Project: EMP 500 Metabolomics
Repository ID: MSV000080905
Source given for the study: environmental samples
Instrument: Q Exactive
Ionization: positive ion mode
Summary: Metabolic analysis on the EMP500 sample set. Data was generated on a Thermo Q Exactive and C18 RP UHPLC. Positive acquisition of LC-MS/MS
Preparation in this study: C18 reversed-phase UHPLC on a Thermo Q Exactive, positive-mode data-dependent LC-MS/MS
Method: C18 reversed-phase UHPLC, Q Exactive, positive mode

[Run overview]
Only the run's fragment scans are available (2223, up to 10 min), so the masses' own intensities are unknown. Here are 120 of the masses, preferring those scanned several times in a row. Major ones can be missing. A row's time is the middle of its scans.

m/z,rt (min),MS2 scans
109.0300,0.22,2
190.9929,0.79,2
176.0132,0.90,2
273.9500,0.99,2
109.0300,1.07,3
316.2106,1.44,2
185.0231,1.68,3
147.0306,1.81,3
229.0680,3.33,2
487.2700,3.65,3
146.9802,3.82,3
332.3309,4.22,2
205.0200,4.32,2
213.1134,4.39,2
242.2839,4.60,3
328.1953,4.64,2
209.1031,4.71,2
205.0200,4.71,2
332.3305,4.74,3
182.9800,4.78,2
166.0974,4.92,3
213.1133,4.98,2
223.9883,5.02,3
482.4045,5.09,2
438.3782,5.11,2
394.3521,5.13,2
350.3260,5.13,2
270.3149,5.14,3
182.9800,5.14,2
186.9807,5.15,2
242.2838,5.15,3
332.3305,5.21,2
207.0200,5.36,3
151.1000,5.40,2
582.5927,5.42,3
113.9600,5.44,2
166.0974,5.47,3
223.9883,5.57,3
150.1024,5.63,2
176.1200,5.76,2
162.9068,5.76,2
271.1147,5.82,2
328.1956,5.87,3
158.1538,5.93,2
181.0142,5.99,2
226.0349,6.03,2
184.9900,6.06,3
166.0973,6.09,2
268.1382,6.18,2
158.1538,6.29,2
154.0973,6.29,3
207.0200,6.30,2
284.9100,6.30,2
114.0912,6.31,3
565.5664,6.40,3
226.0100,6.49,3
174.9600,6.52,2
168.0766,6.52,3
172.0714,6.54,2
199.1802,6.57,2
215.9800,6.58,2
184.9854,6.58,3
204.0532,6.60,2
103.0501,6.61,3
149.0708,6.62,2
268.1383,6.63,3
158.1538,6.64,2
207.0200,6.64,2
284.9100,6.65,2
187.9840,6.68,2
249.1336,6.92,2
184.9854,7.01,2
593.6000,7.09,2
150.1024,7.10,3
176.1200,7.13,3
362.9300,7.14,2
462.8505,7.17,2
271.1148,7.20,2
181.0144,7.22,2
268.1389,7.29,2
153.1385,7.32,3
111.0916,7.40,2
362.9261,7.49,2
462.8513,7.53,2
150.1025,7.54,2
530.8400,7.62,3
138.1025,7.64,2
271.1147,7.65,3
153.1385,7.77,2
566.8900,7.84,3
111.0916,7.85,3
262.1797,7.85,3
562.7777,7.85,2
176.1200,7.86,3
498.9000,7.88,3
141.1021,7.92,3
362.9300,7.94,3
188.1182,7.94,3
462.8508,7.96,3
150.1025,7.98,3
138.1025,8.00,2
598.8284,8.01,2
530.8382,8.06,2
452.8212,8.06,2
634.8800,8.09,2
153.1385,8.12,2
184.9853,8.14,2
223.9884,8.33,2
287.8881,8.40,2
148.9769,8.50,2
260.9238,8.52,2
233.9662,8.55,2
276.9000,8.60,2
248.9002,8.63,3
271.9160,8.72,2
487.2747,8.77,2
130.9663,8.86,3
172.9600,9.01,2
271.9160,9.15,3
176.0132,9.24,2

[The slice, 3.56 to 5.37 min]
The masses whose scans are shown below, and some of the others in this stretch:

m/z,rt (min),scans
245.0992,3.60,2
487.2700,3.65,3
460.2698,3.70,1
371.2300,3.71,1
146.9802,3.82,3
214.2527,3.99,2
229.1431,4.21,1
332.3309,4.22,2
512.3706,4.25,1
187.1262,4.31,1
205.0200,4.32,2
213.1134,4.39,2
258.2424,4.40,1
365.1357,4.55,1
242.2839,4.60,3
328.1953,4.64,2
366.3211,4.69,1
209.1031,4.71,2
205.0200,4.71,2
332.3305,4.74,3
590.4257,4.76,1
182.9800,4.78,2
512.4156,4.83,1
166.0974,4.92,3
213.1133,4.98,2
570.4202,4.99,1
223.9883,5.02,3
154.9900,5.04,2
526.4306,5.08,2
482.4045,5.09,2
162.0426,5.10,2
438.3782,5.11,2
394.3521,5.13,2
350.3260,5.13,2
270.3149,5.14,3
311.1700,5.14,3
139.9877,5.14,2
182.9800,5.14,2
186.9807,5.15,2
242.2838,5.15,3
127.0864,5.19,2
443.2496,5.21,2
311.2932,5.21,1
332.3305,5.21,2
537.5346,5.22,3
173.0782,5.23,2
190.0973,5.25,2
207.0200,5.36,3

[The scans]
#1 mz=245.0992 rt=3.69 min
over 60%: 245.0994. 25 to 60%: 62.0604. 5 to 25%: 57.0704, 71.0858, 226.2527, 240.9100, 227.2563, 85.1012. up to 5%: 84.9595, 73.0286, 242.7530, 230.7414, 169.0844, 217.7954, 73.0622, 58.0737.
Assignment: Ion formula C9H18NaO6+; adduct and structure open. Another ion of the same compound would help confirm this.

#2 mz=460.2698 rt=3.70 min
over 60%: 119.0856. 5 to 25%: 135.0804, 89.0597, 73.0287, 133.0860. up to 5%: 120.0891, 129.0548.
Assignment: Fragments with one fitting formula: 119.0856 C9H11+, 89.0597 C4H9O2+, 73.0287 C3H5O2+. Ranked ion formulas (unconfirmed): C26H38NO6+, score 0.40. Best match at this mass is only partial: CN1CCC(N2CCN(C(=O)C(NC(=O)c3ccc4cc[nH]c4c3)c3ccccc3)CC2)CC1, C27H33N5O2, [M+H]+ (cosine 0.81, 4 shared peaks).

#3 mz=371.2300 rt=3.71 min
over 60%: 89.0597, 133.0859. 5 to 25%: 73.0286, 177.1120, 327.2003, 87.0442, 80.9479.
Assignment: Likely Octaethylene glycol, OCCOCCOCCOCCOCCOCCOCCOCCO or a close isomer (C16H34O9, [M+H]+).
Possible structures for C16H34O9 [M+H]+ (probability): Octaethylene glycol, OCCOCCOCCOCCOCCOCCOCCOCCO (46%); not listed (54%)
Peak assignments: m/z 327.2003 C14H31O8+ (C2H4O lost); m/z 177.1120 C8H17O4+; m/z 133.0859 C6H13O3+; m/z 89.0597 C4H9O2+; m/z 87.0442 C4H7O2+; m/z 73.0286 C3H5O2+

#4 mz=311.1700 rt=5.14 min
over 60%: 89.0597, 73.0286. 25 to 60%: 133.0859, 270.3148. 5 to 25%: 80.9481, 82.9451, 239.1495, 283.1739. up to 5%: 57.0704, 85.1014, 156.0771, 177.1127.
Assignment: [M+H]+ of C13H26O8; a weak lead is O=COCCOCCOCCOCCOCCOCCO or something close to it.
Possible structures for C13H26O8 [M+H]+ (probability): O=COCCOCCOCCOCCOCCOCCO (46%); not listed (54%)
Peak assignments: m/z 283.1739 C12H27O7+ (CO lost); m/z 239.1495 C10H23O6+ (C3H4O2 lost); m/z 177.1127 C8H17O4+; m/z 133.0859 C6H13O3+; m/z 89.0597 C4H9O2+; m/z 85.1014 C6H13+; m/z 73.0286 C3H5O2+; m/z 57.0704 C4H9+

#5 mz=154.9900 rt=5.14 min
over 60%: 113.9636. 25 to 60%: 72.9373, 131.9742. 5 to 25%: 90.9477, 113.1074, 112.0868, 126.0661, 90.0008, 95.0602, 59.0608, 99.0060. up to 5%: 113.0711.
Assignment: Reads as inorganic or metal-containing ion.

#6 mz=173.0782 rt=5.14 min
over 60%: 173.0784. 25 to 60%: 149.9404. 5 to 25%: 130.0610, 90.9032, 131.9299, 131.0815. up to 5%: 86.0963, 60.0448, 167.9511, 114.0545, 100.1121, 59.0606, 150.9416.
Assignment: Formula: undetermined. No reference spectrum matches.

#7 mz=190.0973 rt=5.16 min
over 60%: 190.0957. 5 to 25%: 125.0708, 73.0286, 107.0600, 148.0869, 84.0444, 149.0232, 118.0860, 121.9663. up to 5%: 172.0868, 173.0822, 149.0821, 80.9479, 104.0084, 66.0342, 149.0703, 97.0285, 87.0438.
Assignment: Mass differences fit H2O to 172.0868, C2H2O to 148.0869. Fragments with one fitting formula: 107.0600 C6H7N2+, 84.0444 C4H6NO+, 66.0342 C4H4N+. Formula: undetermined. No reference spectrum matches.

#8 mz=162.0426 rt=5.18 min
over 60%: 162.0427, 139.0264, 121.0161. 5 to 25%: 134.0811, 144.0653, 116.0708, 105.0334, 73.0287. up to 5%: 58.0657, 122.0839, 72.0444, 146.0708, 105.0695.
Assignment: Probably not a sample metabolite as such: calcium adduct ion, CaC2H10N4O2+.

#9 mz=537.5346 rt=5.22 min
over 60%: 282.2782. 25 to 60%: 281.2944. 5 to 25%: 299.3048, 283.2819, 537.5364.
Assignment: [M+H]+ of C34H68N2O2; a weak lead is N-[2-(hexadecanoylamino)ethyl]hexadecanamide, CCCCCCCCCCCCCCCC(=O)NCCNC(=O)CCCCCCCCCCCCCCC or something close to it. Class: Fatty Acyls.
Peak assignments: m/z 537.5364 C34H69N2O2+ precursor; m/z 299.3048 C18H39N2O+; m/z 282.2782 C18H36NO+; m/z 281.2944 C18H37N2+

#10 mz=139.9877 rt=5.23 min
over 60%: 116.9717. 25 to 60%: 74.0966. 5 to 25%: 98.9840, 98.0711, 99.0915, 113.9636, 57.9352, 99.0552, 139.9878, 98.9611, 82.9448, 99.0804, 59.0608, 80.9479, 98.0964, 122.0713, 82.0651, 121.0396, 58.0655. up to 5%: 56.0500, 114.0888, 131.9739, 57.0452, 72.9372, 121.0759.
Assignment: Reads as inorganic or metal-containing ion. This scan alone may not settle the call.

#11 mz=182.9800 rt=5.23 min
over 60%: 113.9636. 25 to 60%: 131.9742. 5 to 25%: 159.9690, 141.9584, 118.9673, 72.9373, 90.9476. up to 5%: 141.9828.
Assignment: Reads as inorganic or metal-containing ion.

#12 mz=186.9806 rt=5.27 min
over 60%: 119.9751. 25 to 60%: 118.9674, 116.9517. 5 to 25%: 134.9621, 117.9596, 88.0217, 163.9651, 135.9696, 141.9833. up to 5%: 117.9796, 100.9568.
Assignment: Reads as inorganic or metal-containing ion.

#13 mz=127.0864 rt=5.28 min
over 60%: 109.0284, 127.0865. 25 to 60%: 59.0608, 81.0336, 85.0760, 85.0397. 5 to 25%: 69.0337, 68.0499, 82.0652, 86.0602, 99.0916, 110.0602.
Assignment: C6H11N2O+; most likely C6H10N2O as [M+H]+. No structure assigned.
Possible structures for C6H10N2O [M+H]+ (probability): 2,4-dimethyl-4,5-dihydro-1H-pyrimidin-6-one, CC1=NC(C)CC(=O)N1 (51%); 2,5-dimethyl-4,5-dihydro-1H-pyrimidin-6-one, CC1=NCC(C)C(=O)N1 (12%); 2-methyl-1,4,5,6-tetrahydro-1,3-diazepin-7-one, CC1=NCCCC(=O)N1 (5%); not listed (32%)
Peak assignments: m/z 127.0865 C6H11N2O+ precursor; m/z 110.0602 C6H8NO+ (NH3 lost); m/z 99.0916 C5H11N2+ (CO lost); m/z 86.0602 C4H8NO+ (C2H3N lost); m/z 85.0760 C4H9N2+ (C2H2O lost); m/z 85.0397 C3H5N2O+ (C3H6 lost); m/z 82.0652 C5H8N+ (CH3NO lost); m/z 81.0336 C5H5O+ (CH6N2 lost); m/z 69.0337 C4H5O+ (C2H6N2 lost); m/z 68.0499 C4H6N+ (C2H5NO lost); m/z 59.0608 C2H7N2+ (C4H4O lost)

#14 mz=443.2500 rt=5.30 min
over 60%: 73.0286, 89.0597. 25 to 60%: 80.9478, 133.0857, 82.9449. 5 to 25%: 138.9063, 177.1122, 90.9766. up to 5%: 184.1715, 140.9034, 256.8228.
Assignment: C19H39O11+; most likely C19H38O11 as [M+H]+. No structure assigned.
Possible structures for C19H38O11 [M+H]+ (probability): O=COCCOCCOCCOCCOCCOCCOCCOCCOCCO (in silico) (17%); O=C(O)CCOCCOCCOCCOCCOCCOCCOCCOCCO (5%); not listed (78%)
Peak assignments: m/z 177.1122 C8H17O4+; m/z 133.0857 C6H13O3+; m/z 89.0597 C4H9O2+; m/z 73.0286 C3H5O2+

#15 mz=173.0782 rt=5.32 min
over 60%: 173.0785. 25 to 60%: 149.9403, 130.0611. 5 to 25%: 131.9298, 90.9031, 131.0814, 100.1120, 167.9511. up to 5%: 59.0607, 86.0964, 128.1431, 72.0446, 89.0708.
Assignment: Ion formula C6H14NaO4+; adduct and structure open. Another ion of the same compound would help confirm this.

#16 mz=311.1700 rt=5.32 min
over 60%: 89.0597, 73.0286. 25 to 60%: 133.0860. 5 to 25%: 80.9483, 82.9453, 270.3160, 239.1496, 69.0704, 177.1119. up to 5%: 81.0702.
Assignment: [M+H]+ of C13H26O8; a weak lead is O=COCCOCCOCCOCCOCCOCCO or something close to it.
Possible structures for C13H26O8 [M+H]+ (probability): O=COCCOCCOCCOCCOCCOCCO (45%); not listed (55%)
Peak assignments: m/z 239.1496 C10H23O6+ (C3H4O2 lost); m/z 177.1119 C8H17O4+; m/z 133.0860 C6H13O3+; m/z 89.0597 C4H9O2+; m/z 81.0702 C6H9+; m/z 73.0286 C3H5O2+; m/z 69.0704 C5H9+

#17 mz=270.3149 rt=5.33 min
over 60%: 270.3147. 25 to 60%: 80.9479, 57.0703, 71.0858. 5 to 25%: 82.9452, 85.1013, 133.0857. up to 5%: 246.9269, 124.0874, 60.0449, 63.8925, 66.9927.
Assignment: Ion formula C18H40N+; adduct and structure open.

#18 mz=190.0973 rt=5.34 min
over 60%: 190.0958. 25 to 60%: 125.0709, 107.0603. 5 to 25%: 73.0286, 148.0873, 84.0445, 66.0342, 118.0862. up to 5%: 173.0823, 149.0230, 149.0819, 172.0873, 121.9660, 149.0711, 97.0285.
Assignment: Mass differences fit H2O to 172.0873, C2H2O to 148.0873. Fragments with one fitting formula: 107.0603 C6H7N2+, 84.0445 C4H6NO+, 66.0342 C4H4N+. Formula: undetermined. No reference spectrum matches.

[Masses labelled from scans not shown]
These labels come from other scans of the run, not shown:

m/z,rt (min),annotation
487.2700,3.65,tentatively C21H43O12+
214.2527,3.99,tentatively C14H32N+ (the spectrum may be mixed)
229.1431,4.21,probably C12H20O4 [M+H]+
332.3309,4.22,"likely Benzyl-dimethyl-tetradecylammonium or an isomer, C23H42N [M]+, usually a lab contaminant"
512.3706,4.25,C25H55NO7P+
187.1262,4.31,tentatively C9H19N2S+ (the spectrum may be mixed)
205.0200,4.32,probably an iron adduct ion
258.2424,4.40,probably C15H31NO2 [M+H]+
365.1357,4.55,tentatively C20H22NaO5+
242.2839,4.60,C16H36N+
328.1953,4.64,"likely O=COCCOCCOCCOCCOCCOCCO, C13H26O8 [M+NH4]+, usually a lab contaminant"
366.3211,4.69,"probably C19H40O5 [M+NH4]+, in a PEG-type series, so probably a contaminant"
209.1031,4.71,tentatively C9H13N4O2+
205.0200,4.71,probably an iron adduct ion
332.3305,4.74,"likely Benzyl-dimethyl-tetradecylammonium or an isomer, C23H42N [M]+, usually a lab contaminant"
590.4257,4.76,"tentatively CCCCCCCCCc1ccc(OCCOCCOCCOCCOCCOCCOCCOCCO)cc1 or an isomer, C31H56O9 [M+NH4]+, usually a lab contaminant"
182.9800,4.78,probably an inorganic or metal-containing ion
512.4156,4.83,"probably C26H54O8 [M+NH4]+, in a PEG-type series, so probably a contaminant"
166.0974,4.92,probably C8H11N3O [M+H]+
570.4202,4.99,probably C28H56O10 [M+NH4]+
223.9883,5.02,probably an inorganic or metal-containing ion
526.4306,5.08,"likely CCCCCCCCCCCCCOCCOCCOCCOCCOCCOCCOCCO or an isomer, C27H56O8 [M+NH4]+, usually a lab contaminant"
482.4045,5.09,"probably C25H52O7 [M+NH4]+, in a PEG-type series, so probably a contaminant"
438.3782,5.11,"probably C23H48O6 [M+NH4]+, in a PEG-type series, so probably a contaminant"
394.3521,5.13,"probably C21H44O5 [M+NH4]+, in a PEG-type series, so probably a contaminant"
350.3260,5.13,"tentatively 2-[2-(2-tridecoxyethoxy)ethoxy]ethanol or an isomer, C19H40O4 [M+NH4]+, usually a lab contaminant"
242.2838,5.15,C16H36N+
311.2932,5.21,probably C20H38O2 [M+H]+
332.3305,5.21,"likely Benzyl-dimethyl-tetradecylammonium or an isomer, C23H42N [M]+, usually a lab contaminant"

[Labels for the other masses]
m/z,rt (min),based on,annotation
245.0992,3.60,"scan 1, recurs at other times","probably C9H18NaO6+ (perhaps background, or a peak's tail)"
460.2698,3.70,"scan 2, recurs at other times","not assigned (perhaps background, or a peak's tail)"
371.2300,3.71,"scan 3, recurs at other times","likely Octaethylene glycol or an isomer, C16H34O9 [M+H]+, usually a lab contaminant (perhaps background, or a peak's tail)"
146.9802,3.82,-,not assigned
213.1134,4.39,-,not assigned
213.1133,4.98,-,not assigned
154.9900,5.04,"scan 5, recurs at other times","probably an inorganic or metal-containing ion (perhaps background, or a peak's tail)"
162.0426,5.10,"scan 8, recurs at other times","probably a calcium adduct ion (perhaps background, or a peak's tail)"
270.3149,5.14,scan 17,probably C18H40N+
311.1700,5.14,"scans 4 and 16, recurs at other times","tentatively O=COCCOCCOCCOCCOCCOCCO or an isomer, C13H26O8 [M+H]+, usually a lab contaminant (perhaps background, or a peak's tail)"
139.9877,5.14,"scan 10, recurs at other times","probably an inorganic or metal-containing ion (perhaps background, or a peak's tail)"
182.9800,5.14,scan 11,probably an inorganic or metal-containing ion
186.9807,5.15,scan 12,probably an inorganic or metal-containing ion
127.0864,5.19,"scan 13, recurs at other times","probably C6H10N2O [M+H]+ (perhaps background, or a peak's tail)"
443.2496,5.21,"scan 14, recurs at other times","probably C19H38O11 [M+H]+ (perhaps background, or a peak's tail)"
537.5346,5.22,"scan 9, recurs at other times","tentatively N-[2-(hexadecanoylamino)ethyl]hexadecanamide or an isomer, C34H68N2O2 [M+H]+, usually a lab contaminant (perhaps background, or a peak's tail)"
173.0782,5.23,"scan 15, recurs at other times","probably C6H14NaO4+ (perhaps background, or a peak's tail)"
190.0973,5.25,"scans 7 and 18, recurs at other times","not assigned (perhaps background, or a peak's tail)"
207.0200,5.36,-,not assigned